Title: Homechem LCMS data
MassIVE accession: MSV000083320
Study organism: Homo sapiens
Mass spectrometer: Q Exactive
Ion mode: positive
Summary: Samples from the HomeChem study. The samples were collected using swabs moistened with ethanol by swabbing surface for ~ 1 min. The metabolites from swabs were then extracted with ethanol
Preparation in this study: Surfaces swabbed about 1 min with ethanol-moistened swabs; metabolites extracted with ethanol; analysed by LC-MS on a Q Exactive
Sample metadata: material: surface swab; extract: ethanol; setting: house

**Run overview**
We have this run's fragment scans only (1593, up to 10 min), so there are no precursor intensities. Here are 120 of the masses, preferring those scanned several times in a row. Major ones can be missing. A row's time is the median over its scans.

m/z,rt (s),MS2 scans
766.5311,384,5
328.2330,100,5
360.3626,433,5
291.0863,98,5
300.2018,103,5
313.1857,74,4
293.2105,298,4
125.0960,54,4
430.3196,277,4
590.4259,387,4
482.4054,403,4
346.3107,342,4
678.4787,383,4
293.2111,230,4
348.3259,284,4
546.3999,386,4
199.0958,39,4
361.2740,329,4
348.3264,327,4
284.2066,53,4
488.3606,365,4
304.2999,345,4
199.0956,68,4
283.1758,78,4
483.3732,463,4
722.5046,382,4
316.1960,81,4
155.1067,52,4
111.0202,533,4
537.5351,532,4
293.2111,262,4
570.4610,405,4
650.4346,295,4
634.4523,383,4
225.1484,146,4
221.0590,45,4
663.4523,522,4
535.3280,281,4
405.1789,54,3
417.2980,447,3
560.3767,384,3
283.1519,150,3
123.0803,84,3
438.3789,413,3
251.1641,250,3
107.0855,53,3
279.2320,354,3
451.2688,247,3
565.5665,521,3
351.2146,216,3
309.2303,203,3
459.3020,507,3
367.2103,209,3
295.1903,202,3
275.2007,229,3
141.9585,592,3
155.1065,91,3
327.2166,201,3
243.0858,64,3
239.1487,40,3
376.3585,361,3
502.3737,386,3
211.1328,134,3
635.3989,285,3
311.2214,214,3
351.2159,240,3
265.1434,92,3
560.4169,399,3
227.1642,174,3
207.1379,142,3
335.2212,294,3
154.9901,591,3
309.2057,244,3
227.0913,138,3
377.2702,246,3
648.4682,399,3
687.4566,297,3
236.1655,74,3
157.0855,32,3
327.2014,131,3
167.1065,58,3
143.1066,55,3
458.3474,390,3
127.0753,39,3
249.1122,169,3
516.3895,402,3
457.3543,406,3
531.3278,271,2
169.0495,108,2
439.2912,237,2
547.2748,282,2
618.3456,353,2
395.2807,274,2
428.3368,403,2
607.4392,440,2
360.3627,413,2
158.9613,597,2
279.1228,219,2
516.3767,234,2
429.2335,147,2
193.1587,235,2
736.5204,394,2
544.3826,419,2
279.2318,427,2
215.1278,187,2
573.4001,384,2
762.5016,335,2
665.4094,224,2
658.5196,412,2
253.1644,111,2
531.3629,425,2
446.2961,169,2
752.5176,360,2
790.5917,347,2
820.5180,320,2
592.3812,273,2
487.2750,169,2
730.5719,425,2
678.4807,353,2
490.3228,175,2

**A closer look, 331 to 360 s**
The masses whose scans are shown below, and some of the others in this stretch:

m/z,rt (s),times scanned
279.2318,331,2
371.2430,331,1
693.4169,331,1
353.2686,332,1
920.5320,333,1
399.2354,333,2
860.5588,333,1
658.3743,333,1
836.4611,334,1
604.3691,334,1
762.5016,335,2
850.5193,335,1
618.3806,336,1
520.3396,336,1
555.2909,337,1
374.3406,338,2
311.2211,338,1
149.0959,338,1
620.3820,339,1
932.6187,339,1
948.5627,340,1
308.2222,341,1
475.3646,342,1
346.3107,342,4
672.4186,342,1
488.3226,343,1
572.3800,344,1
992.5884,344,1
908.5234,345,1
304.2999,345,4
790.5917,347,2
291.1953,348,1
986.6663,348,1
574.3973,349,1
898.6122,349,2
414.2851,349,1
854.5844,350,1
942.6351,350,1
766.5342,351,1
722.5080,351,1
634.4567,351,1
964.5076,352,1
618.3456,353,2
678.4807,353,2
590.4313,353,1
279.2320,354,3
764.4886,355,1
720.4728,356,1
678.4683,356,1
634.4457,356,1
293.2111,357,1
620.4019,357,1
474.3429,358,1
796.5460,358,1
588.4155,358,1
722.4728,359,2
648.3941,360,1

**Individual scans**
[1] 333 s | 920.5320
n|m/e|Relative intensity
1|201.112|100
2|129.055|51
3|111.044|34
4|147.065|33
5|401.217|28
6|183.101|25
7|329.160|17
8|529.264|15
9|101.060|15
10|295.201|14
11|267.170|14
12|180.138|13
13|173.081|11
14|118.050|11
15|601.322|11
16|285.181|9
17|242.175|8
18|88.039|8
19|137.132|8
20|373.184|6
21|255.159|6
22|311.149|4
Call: Fragments with one fitting formula: 173.081 C8H13O4+, 147.065 C6H11O4+, 137.132 C10H17+, 129.055 C6H9O3+, 118.050 C4H8NO3+, 111.044 C6H7O2+, 101.060 C5H9O2+, 88.039 C3H6NO2+.

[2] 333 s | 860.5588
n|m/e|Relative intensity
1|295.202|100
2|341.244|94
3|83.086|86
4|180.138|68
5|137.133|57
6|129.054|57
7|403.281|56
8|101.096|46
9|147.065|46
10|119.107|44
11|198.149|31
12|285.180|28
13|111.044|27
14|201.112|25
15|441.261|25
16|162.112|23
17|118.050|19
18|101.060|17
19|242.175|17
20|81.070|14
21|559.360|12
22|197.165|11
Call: Tentative composition C39H83NNaO17+. Another ion of the same compound would help confirm this. Estimated probability 0.52.
Peak assignments: 81.070 C6H9+ | 83.086 C6H11+ | 101.060 C5H9O2+ | 101.096 C6H13O+ | 111.044 C6H7O2+ | 118.050 C4H8NO3+ | 119.107 C6H15O2+ | 129.054 C6H9O3+ | 137.133 C10H17+ | 147.065 C6H11O4+ | 162.112 C7H16NO3+ | 180.138 C11H18NO+ | 198.149 C11H20NO2+ | 201.112 C10H17O4+ | 242.175 C13H24NO3+

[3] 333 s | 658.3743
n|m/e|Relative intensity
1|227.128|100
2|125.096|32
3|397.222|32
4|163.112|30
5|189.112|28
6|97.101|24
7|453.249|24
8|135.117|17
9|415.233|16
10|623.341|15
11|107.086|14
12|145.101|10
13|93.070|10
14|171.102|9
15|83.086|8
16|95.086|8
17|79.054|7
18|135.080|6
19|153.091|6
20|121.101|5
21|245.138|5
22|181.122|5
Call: Fragments with one fitting formula: 171.102 C9H15O3+, 163.112 C11H15O+, 153.091 C9H13O2+, 145.101 C11H13+, 135.117 C10H15+, 135.080 C9H11O+, 125.096 C8H13O+, 121.101 C9H13+, 107.086 C8H11+, 97.101 C7H13+, 95.086 C7H11+, 93.070 C7H9+, 83.086 C6H11+, 79.054 C6H7+.

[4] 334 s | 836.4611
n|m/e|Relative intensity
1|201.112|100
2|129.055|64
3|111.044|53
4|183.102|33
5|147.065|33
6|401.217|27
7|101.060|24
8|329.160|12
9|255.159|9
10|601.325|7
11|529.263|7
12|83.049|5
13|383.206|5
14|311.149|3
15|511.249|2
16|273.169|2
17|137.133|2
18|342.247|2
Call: Ion C40H70NO17+, likely [M+NH4]+ of C40H66O17; structure open. Estimated probability 0.81.
Peak assignments: 83.049 C5H7O+ | 101.060 C5H9O2+ | 111.044 C6H7O2+ | 129.055 C6H9O3+ | 147.065 C6H11O4+ | 183.102 C10H15O3+ | 201.112 C10H17O4+ | 255.159 C14H23O4+ | 329.160 C16H25O7+ | 383.206 C20H31O7+ | 401.217 C20H33O8+ | 529.263 C26H41O11+
Chance of each structure for C40H66O17 [M+NH4]+: O=C(O)CCCCC(=O)OCCCCOC(=O)CCCCC(=O)OCCCCOC(=O)CCCCC(=O)OCCCCOC(=O)CCCCC(=O)OCCCCO (in silico) (20%) | other (80%)

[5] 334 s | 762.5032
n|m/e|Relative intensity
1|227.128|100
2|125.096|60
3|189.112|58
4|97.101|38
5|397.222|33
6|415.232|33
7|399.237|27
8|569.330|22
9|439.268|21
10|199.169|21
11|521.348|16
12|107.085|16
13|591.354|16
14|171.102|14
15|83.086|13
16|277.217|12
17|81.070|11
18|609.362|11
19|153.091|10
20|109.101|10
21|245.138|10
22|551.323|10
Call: Ion C39H72NO13+, likely [M+NH4]+ of C39H68O13; structure open. Estimated probability 0.75.
Peak assignments: 81.070 C6H9+ | 83.086 C6H11+ | 97.101 C7H13+ | 107.085 C8H11+ | 109.101 C8H13+ | 125.096 C8H13O+ | 153.091 C9H13O2+ | 171.102 C9H15O3+ | 189.112 C9H17O4+ | 199.169 C12H23O2+ | 227.128 C12H19O4+ | 245.138 C12H21O5+ | 277.217 C18H29O2+ | 397.222 C21H33O7+ | 399.237 C21H35O7+ | 415.232 C21H35O8+ | 439.268 C24H39O7+

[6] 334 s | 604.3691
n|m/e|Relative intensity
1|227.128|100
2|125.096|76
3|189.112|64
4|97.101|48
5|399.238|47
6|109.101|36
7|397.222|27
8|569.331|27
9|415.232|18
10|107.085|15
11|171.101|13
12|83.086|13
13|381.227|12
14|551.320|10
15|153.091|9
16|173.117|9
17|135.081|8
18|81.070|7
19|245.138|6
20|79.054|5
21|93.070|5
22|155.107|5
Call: Tentative composition C30H54NO11+.
Peak assignments: 79.054 C6H7+ | 81.070 C6H9+ | 83.086 C6H11+ | 93.070 C7H9+ | 97.101 C7H13+ | 107.085 C8H11+ | 109.101 C8H13+ | 125.096 C8H13O+ | 135.081 C9H11O+ | 153.091 C9H13O2+ | 155.107 C9H15O2+ | 171.101 C9H15O3+ | 173.117 C9H17O3+ | 189.112 C9H17O4+ | 227.128 C12H19O4+ | 245.138 C12H21O5+ | 381.227 C21H33O6+ | 397.222 C21H33O7+ | 399.238 C21H35O7+ | 415.232 C21H35O8+ | 551.320 C30H47O9+ | 569.331 C30H49O10+

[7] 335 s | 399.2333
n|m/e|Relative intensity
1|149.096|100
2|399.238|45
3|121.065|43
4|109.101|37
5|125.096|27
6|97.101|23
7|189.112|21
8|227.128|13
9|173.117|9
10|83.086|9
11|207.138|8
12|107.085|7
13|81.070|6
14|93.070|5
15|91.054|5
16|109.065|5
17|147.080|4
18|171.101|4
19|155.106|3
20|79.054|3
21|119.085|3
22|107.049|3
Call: Fragments with one fitting formula: 173.117 C9H17O3+, 149.096 C10H13O+, 125.096 C8H13O+, 121.065 C8H9O+, 109.101 C8H13+, 107.085 C8H11+, 97.101 C7H13+, 93.070 C7H9+, 91.054 C7H7+, 83.086 C6H11+, 81.070 C6H9+. Formula candidates: C16H35N2O9+ 0.09.

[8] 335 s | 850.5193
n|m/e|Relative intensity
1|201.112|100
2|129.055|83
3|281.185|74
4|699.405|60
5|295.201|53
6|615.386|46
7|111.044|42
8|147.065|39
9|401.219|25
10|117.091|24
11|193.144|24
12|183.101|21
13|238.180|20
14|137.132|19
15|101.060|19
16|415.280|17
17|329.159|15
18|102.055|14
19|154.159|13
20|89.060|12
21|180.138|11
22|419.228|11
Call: Tentative composition C42H76NO16+. Another ion of the same compound would help confirm this. Estimated probability 0.77.
Peak assignments: 89.060 C4H9O2+ | 101.060 C5H9O2+ | 102.055 C4H8NO2+ | 111.044 C6H7O2+ | 117.091 C6H13O2+ | 129.055 C6H9O3+ | 137.132 C10H17+ | 147.065 C6H11O4+ | 154.159 C10H20N+ | 180.138 C11H18NO+ | 183.101 C10H15O3+ | 193.144 C9H21O4+ | 201.112 C10H17O4+ | 238.180 C14H24NO2+ | 329.159 C16H25O7+ | 401.219 C23H31NO5+• | 419.228 C20H35O9+

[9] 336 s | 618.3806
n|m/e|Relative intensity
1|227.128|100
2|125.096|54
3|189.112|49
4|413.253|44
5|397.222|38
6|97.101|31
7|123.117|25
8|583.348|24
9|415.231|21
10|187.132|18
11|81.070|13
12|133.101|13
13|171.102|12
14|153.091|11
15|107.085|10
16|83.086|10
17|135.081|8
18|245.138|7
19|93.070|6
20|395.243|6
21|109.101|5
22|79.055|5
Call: Fragments with one fitting formula: 171.102 C9H15O3+, 135.081 C9H11O+, 133.101 C10H13+, 125.096 C8H13O+, 123.117 C9H15+, 107.085 C8H11+, 97.101 C7H13+, 93.070 C7H9+, 83.086 C6H11+, 81.070 C6H9+.

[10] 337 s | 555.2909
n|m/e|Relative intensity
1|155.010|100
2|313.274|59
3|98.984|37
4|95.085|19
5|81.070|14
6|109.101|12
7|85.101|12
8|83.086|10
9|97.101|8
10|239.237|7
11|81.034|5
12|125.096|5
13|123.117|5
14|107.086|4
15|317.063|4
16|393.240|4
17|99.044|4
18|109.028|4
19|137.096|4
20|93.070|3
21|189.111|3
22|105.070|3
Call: Likely the lipid LPI 16:0 (C25H49O12P, [M+H-H2O]+). Estimated probability 0.81.
Peak assignments: 81.034 C5H5O+ | 81.070 C6H9+ | 83.086 C6H11+ | 85.101 C6H13+ | 95.085 C7H11+ | 97.101 C7H13+ | 98.984 H4O4P+ | 99.044 C5H7O2+ | 107.086 C8H11+ | 109.101 C8H13+ | 123.117 C9H15+ | 125.096 C8H13O+ | 155.010 C3H8O5P+ | 239.237 C16H31O+ | 313.274 C19H37O3+ | 317.063 C9H18O10P+ | 393.240 C19H38O6P+

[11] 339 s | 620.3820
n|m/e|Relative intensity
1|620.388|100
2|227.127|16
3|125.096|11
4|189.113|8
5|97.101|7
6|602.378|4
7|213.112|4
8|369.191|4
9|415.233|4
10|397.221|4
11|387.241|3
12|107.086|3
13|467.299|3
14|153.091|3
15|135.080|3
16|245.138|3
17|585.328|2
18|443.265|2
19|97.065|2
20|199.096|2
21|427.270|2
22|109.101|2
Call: Fragments with one fitting formula: 153.091 C9H13O2+, 135.080 C9H11O+, 125.096 C8H13O+, 109.101 C8H13+, 107.086 C8H11+, 97.101 C7H13+, 97.065 C6H9O+.

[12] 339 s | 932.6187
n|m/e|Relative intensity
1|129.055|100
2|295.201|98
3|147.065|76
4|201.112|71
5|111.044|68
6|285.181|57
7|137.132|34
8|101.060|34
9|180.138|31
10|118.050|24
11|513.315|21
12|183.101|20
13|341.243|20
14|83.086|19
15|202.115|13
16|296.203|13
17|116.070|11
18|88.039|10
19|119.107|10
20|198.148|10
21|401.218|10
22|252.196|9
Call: Fragments with one fitting formula: 147.065 C6H11O4+, 137.132 C10H17+, 129.055 C6H9O3+, 119.107 C6H15O2+, 118.050 C4H8NO3+, 116.070 C5H10NO2+, 111.044 C6H7O2+, 101.060 C5H9O2+, 88.039 C3H6NO2+, 83.086 C6H11+.

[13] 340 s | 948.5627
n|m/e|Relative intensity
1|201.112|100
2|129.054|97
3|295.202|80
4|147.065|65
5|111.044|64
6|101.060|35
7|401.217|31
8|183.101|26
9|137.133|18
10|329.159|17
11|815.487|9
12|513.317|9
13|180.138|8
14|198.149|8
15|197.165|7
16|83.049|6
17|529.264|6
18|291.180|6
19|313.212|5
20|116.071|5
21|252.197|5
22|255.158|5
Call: Fragments with one fitting formula: 147.065 C6H11O4+, 137.133 C10H17+, 129.054 C6H9O3+, 116.071 C5H10NO2+, 111.044 C6H7O2+, 101.060 C5H9O2+, 83.049 C5H7O+.

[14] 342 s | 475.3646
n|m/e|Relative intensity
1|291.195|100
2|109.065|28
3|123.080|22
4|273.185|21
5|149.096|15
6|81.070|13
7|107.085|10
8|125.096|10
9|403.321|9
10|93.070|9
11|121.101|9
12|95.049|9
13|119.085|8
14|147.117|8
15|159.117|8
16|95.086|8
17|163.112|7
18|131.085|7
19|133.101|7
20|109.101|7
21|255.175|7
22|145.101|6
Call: Fragments with one fitting formula: 163.112 C11H15O+, 159.117 C12H15+, 149.096 C10H13O+, 147.117 C11H15+, 145.101 C11H13+, 133.101 C10H13+, 131.085 C10H11+, 125.096 C8H13O+, 123.080 C8H11O+, 121.101 C9H13+, 119.085 C9H11+, 109.101 C8H13+, 109.065 C7H9O+, 107.085 C8H11+, 95.086 C7H11+, 95.049 C6H7O+, 93.070 C7H9+, 81.070 C6H9+. Formula candidates: C27H47N4O3+ 0.35.

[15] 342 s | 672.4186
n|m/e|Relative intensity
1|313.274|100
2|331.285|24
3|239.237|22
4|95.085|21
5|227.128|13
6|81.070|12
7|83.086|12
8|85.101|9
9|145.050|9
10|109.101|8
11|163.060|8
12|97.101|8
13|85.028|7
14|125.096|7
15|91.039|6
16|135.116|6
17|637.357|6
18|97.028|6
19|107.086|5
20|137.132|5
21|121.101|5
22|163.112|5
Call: Tentative composition C31H62NO14+.
Peak assignments: 81.070 C6H9+ | 83.086 C6H11+ | 85.028 C4H5O2+ | 85.101 C6H13+ | 91.039 C3H7O3+ | 95.085 C7H11+ | 97.028 C5H5O2+ | 97.101 C7H13+ | 107.086 C8H11+ | 109.101 C8H13+ | 121.101 C9H13+ | 125.096 C8H13O+ | 135.116 C10H15+ | 137.132 C10H17+ | 145.050 C6H9O4+ | 163.060 C6H11O5+ | 163.112 C11H15O+ | 227.128 C12H19O4+ | 239.237 C16H31O+ | 313.274 C19H37O3+ | 331.285 C19H39O4+

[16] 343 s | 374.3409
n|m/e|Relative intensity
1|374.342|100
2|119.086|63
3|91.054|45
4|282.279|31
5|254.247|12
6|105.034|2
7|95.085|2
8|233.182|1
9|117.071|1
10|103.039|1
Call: Ion C25H44NO+, likely [M+H]+ of C25H43NO; structure open. Estimated probability 0.80.
Peak assignments: 91.054 C7H7+ | 119.086 C9H11+ | 254.247 C16H32NO+ | 282.279 C18H36NO+ | 374.342 C25H44NO+ precursor
Chance of each structure for C25H43NO [M+H]+: CCCCCCCCCCCCCCCC(=O)NC(C)Cc1ccccc1 (in silico) (18%) | CCCCCCCCCCCCCCCC(=O)NCC(C)c1ccccc1 (in silico) (3%) | other (79%)

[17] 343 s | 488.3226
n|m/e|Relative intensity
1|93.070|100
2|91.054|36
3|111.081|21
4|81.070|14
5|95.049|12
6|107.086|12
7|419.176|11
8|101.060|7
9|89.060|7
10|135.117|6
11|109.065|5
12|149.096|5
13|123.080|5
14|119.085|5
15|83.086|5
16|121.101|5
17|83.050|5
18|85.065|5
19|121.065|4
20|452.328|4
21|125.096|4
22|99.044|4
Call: Fragments with one fitting formula: 135.117 C10H15+, 111.081 C7H11O+, 109.065 C7H9O+, 107.086 C8H11+, 101.060 C5H9O2+, 95.049 C6H7O+, 93.070 C7H9+, 91.054 C7H7+, 89.060 C4H9O2+, 81.070 C6H9+. Commonly read as 91.054 (benzyl or tropylium), though other structures fit. Formula candidates: C25H46NO8+ 0.34.

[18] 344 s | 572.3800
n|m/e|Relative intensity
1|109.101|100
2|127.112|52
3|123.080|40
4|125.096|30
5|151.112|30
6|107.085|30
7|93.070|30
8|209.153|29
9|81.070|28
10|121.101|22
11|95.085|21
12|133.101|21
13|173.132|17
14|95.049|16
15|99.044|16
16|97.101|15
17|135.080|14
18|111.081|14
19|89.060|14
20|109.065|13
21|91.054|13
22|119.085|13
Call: Formula candidates: C30H54NO9+ 0.53. Assuming C30H54NO9+: peaks explained: 209.153 C13H21O2+, 173.132 C13H17+, 151.112 C10H15O+, 135.080 C9H11O+, 133.101 C10H13+, 127.112 C8H15O+, 125.096 C8H13O+, 123.080 C8H11O+, 121.101 C9H13+, 119.085 C9H11+, 111.081 C7H11O+, 109.101 C8H13+, 109.065 C7H9O+, 107.085 C8H11+, 99.044 C5H7O2+, 97.101 C7H13+, 95.085 C7H11+, 95.049 C6H7O+, 93.070 C7H9+, 91.054 C7H7+, 89.060 C4H9O2+, 81.070 C6H9+.

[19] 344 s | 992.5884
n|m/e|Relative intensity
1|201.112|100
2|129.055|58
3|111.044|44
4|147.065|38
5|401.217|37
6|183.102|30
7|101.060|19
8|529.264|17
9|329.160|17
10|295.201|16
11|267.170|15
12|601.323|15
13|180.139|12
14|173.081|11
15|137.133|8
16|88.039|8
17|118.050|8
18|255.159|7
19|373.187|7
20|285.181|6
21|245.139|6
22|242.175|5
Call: Fragments with one fitting formula: 173.081 C8H13O4+, 147.065 C6H11O4+, 137.133 C10H17+, 129.055 C6H9O3+, 118.050 C4H8NO3+, 111.044 C6H7O2+, 101.060 C5H9O2+, 88.039 C3H6NO2+.

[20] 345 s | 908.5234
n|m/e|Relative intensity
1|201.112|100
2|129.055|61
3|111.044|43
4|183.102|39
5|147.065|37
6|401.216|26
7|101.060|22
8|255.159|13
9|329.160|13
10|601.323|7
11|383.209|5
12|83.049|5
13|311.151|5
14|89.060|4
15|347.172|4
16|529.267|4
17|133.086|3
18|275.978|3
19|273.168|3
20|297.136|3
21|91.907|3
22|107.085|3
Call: Ion C44H78NO18+, likely [M+NH4]+ of C44H74O18; structure open. Estimated probability 0.75.
Peak assignments: 83.049 C5H7O+ | 101.060 C5H9O2+ | 111.044 C6H7O2+ | 129.055 C6H9O3+ | 147.065 C6H11O4+ | 183.102 C10H15O3+ | 201.112 C10H17O4+ | 255.159 C14H23O4+ | 329.160 C16H25O7+ | 401.216 C20H33O8+ | 601.323 C30H49O12+

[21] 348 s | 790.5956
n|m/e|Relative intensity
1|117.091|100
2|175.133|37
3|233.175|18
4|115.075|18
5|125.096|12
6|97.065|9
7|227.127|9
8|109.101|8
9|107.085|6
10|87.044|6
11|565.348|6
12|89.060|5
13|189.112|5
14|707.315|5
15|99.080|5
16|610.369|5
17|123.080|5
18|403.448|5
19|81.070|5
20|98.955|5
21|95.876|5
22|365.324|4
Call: Fragments with one fitting formula: 125.096 C8H13O+, 117.091 C6H13O2+, 115.075 C6H11O2+, 109.101 C8H13+, 107.085 C8H11+, 99.080 C6H11O+, 97.065 C6H9O+, 89.060 C4H9O2+, 87.044 C4H7O2+.

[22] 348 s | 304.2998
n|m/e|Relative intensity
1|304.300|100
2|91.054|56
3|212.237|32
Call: Benzododecinium, CCCCCCCCCCCC[N+](C)(C)Cc1ccccc1 or a close isomer (C21H38N, [M]+). Estimated probability 0.97.
Peak assignments: 91.054 C7H7+ | 212.237 C14H30N+ | 304.300 C21H38N+ precursor

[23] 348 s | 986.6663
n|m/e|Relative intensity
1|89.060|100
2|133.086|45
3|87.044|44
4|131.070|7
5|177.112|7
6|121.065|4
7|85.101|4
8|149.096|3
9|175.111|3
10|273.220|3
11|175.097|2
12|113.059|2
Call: Tentative composition C49H96NO18+. Estimated probability 0.70.
Peak assignments: 87.044 C4H7O2+ | 89.060 C4H9O2+ | 121.065 C8H9O+ | 131.070 C6H11O3+ | 133.086 C6H13O3+ | 177.112 C8H17O4+
Chance of each structure for C49H92O18 [M+NH4]+: CCCCCCCCCc1ccc(OCCOCCOCCOCCOCCOCCOCCOCCOCCOCCOCCOCCOCCOCCOCCOCCOCCO)cc1 (41%) | other (59%)

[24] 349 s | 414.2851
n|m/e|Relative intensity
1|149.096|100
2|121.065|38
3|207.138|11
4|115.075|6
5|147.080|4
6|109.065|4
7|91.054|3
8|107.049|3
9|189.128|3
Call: Tentative composition C22H40NO6+. Another ion of the same compound would help confirm this. Estimated probability 0.89.
Peak assignments: 115.075 C6H11O2+ | 121.065 C8H9O+ | 149.096 C10H13O+ | 207.138 C13H19O2+

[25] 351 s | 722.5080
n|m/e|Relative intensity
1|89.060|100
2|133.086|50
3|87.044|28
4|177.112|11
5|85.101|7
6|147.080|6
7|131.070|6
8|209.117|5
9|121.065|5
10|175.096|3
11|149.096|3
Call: [M+NH4]+ of C37H68O12; a weak lead is CCCCCCCCCc1ccc(OCCOCCOCCOCCOCCOCCOCCOCCOCCOCCOCCO)cc1 or something close to it. Estimated probability 0.52.
Peak assignments: 85.101 C6H13+ | 87.044 C4H7O2+ | 89.060 C4H9O2+ | 121.065 C8H9O+ | 131.070 C6H11O3+ | 133.086 C6H13O3+ | 147.080 C10H11O+ | 177.112 C8H17O4+ | 209.117 C12H17O3+
Chance of each structure for C37H68O12 [M+NH4]+: CCCCCCCCCc1ccc(OCCOCCOCCOCCOCCOCCOCCOCCOCCOCCOCCO)cc1 (37%) | CCCCCCC(C)(C)c1ccc(OCCOCCOCCOCCOCCOCCOCCOCCOCCOCCOCCO)cc1 (11%) | CCC(C)CCC(CC)c1ccc(OCCOCCOCCOCCOCCOCCOCCOCCOCCOCCOCCO)cc1 (6%) | other (46%)

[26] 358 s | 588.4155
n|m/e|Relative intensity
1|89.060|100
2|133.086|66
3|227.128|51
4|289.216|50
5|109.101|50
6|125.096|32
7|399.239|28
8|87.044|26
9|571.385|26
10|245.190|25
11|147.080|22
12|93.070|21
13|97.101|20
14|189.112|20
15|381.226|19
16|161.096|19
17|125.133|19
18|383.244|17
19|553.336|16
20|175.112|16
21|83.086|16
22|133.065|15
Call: Fragments with one fitting formula: 133.086 C6H13O3+, 125.133 C9H17+, 125.096 C8H13O+, 109.101 C8H13+, 97.101 C7H13+, 93.070 C7H9+, 89.060 C4H9O2+, 87.044 C4H7O2+, 83.086 C6H11+. Commonly read as 133.086 (polyethylene glycol unit), 89.060 (polyethylene glycol unit), though other structures fit.

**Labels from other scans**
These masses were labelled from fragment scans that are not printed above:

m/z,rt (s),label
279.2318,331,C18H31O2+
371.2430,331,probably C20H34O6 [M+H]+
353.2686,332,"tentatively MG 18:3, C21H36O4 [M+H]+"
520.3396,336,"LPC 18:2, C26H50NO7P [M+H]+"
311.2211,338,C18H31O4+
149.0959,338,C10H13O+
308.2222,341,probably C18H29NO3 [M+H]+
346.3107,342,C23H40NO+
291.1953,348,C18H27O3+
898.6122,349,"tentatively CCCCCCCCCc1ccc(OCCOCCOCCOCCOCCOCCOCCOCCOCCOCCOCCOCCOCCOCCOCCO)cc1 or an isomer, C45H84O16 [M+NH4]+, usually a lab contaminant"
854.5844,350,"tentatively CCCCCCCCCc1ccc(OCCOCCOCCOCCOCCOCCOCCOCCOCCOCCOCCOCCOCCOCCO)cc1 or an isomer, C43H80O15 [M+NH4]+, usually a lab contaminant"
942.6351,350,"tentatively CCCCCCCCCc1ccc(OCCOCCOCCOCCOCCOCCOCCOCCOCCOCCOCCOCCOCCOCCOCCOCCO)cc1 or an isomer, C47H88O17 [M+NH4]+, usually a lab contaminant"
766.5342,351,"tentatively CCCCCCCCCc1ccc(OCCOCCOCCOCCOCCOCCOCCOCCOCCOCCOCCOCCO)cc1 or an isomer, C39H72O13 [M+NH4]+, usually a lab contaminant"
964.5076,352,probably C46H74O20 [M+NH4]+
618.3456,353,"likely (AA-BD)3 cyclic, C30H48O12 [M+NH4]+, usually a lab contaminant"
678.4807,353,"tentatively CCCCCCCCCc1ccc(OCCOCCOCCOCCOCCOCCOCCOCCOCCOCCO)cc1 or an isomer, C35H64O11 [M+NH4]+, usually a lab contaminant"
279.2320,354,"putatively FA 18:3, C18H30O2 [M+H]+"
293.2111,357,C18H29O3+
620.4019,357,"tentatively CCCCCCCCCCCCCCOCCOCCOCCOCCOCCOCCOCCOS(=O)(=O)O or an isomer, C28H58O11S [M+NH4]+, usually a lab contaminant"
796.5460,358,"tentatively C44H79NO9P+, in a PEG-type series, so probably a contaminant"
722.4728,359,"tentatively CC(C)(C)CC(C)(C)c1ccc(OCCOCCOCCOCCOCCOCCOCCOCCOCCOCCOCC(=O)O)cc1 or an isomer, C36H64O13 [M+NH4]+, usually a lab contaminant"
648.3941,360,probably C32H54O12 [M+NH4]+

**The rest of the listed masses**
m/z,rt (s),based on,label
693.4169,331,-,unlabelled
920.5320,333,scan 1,unlabelled
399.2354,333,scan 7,unlabelled
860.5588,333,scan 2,tentatively C39H83NNaO17+
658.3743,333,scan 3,unlabelled
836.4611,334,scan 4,probably C40H66O17 [M+NH4]+
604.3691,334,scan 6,tentatively C30H54NO11+
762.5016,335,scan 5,probably C39H68O13 [M+NH4]+
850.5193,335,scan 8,tentatively C42H76NO16+
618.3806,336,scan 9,unlabelled
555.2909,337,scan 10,"likely LPI 16:0, C25H49O12P [M+H-H2O]+"
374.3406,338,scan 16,probably C25H43NO [M+H]+
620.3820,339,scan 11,unlabelled
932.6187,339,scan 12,unlabelled
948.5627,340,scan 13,unlabelled
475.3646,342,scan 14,unlabelled
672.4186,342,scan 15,tentatively C31H62NO14+
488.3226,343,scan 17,unlabelled
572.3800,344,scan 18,unlabelled
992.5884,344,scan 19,unlabelled
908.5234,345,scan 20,probably C44H74O18 [M+NH4]+
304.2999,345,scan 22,"Benzododecinium or an isomer, C21H38N [M]+, usually a lab contaminant"
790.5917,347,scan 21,unlabelled
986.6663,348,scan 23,tentatively C49H96NO18+
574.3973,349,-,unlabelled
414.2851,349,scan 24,tentatively C22H40NO6+
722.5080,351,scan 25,"tentatively CCCCCCCCCc1ccc(OCCOCCOCCOCCOCCOCCOCCOCCOCCOCCOCCO)cc1 or an isomer, C37H68O12 [M+NH4]+, usually a lab contaminant"
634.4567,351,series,"probably a PEG-type polymer or detergent, one of a series with steps of C2H4O"
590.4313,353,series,"probably a PEG-type polymer or detergent, one of a series with steps of C2H4O"
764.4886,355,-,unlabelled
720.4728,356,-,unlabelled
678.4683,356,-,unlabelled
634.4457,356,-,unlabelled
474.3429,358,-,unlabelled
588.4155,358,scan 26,unlabelled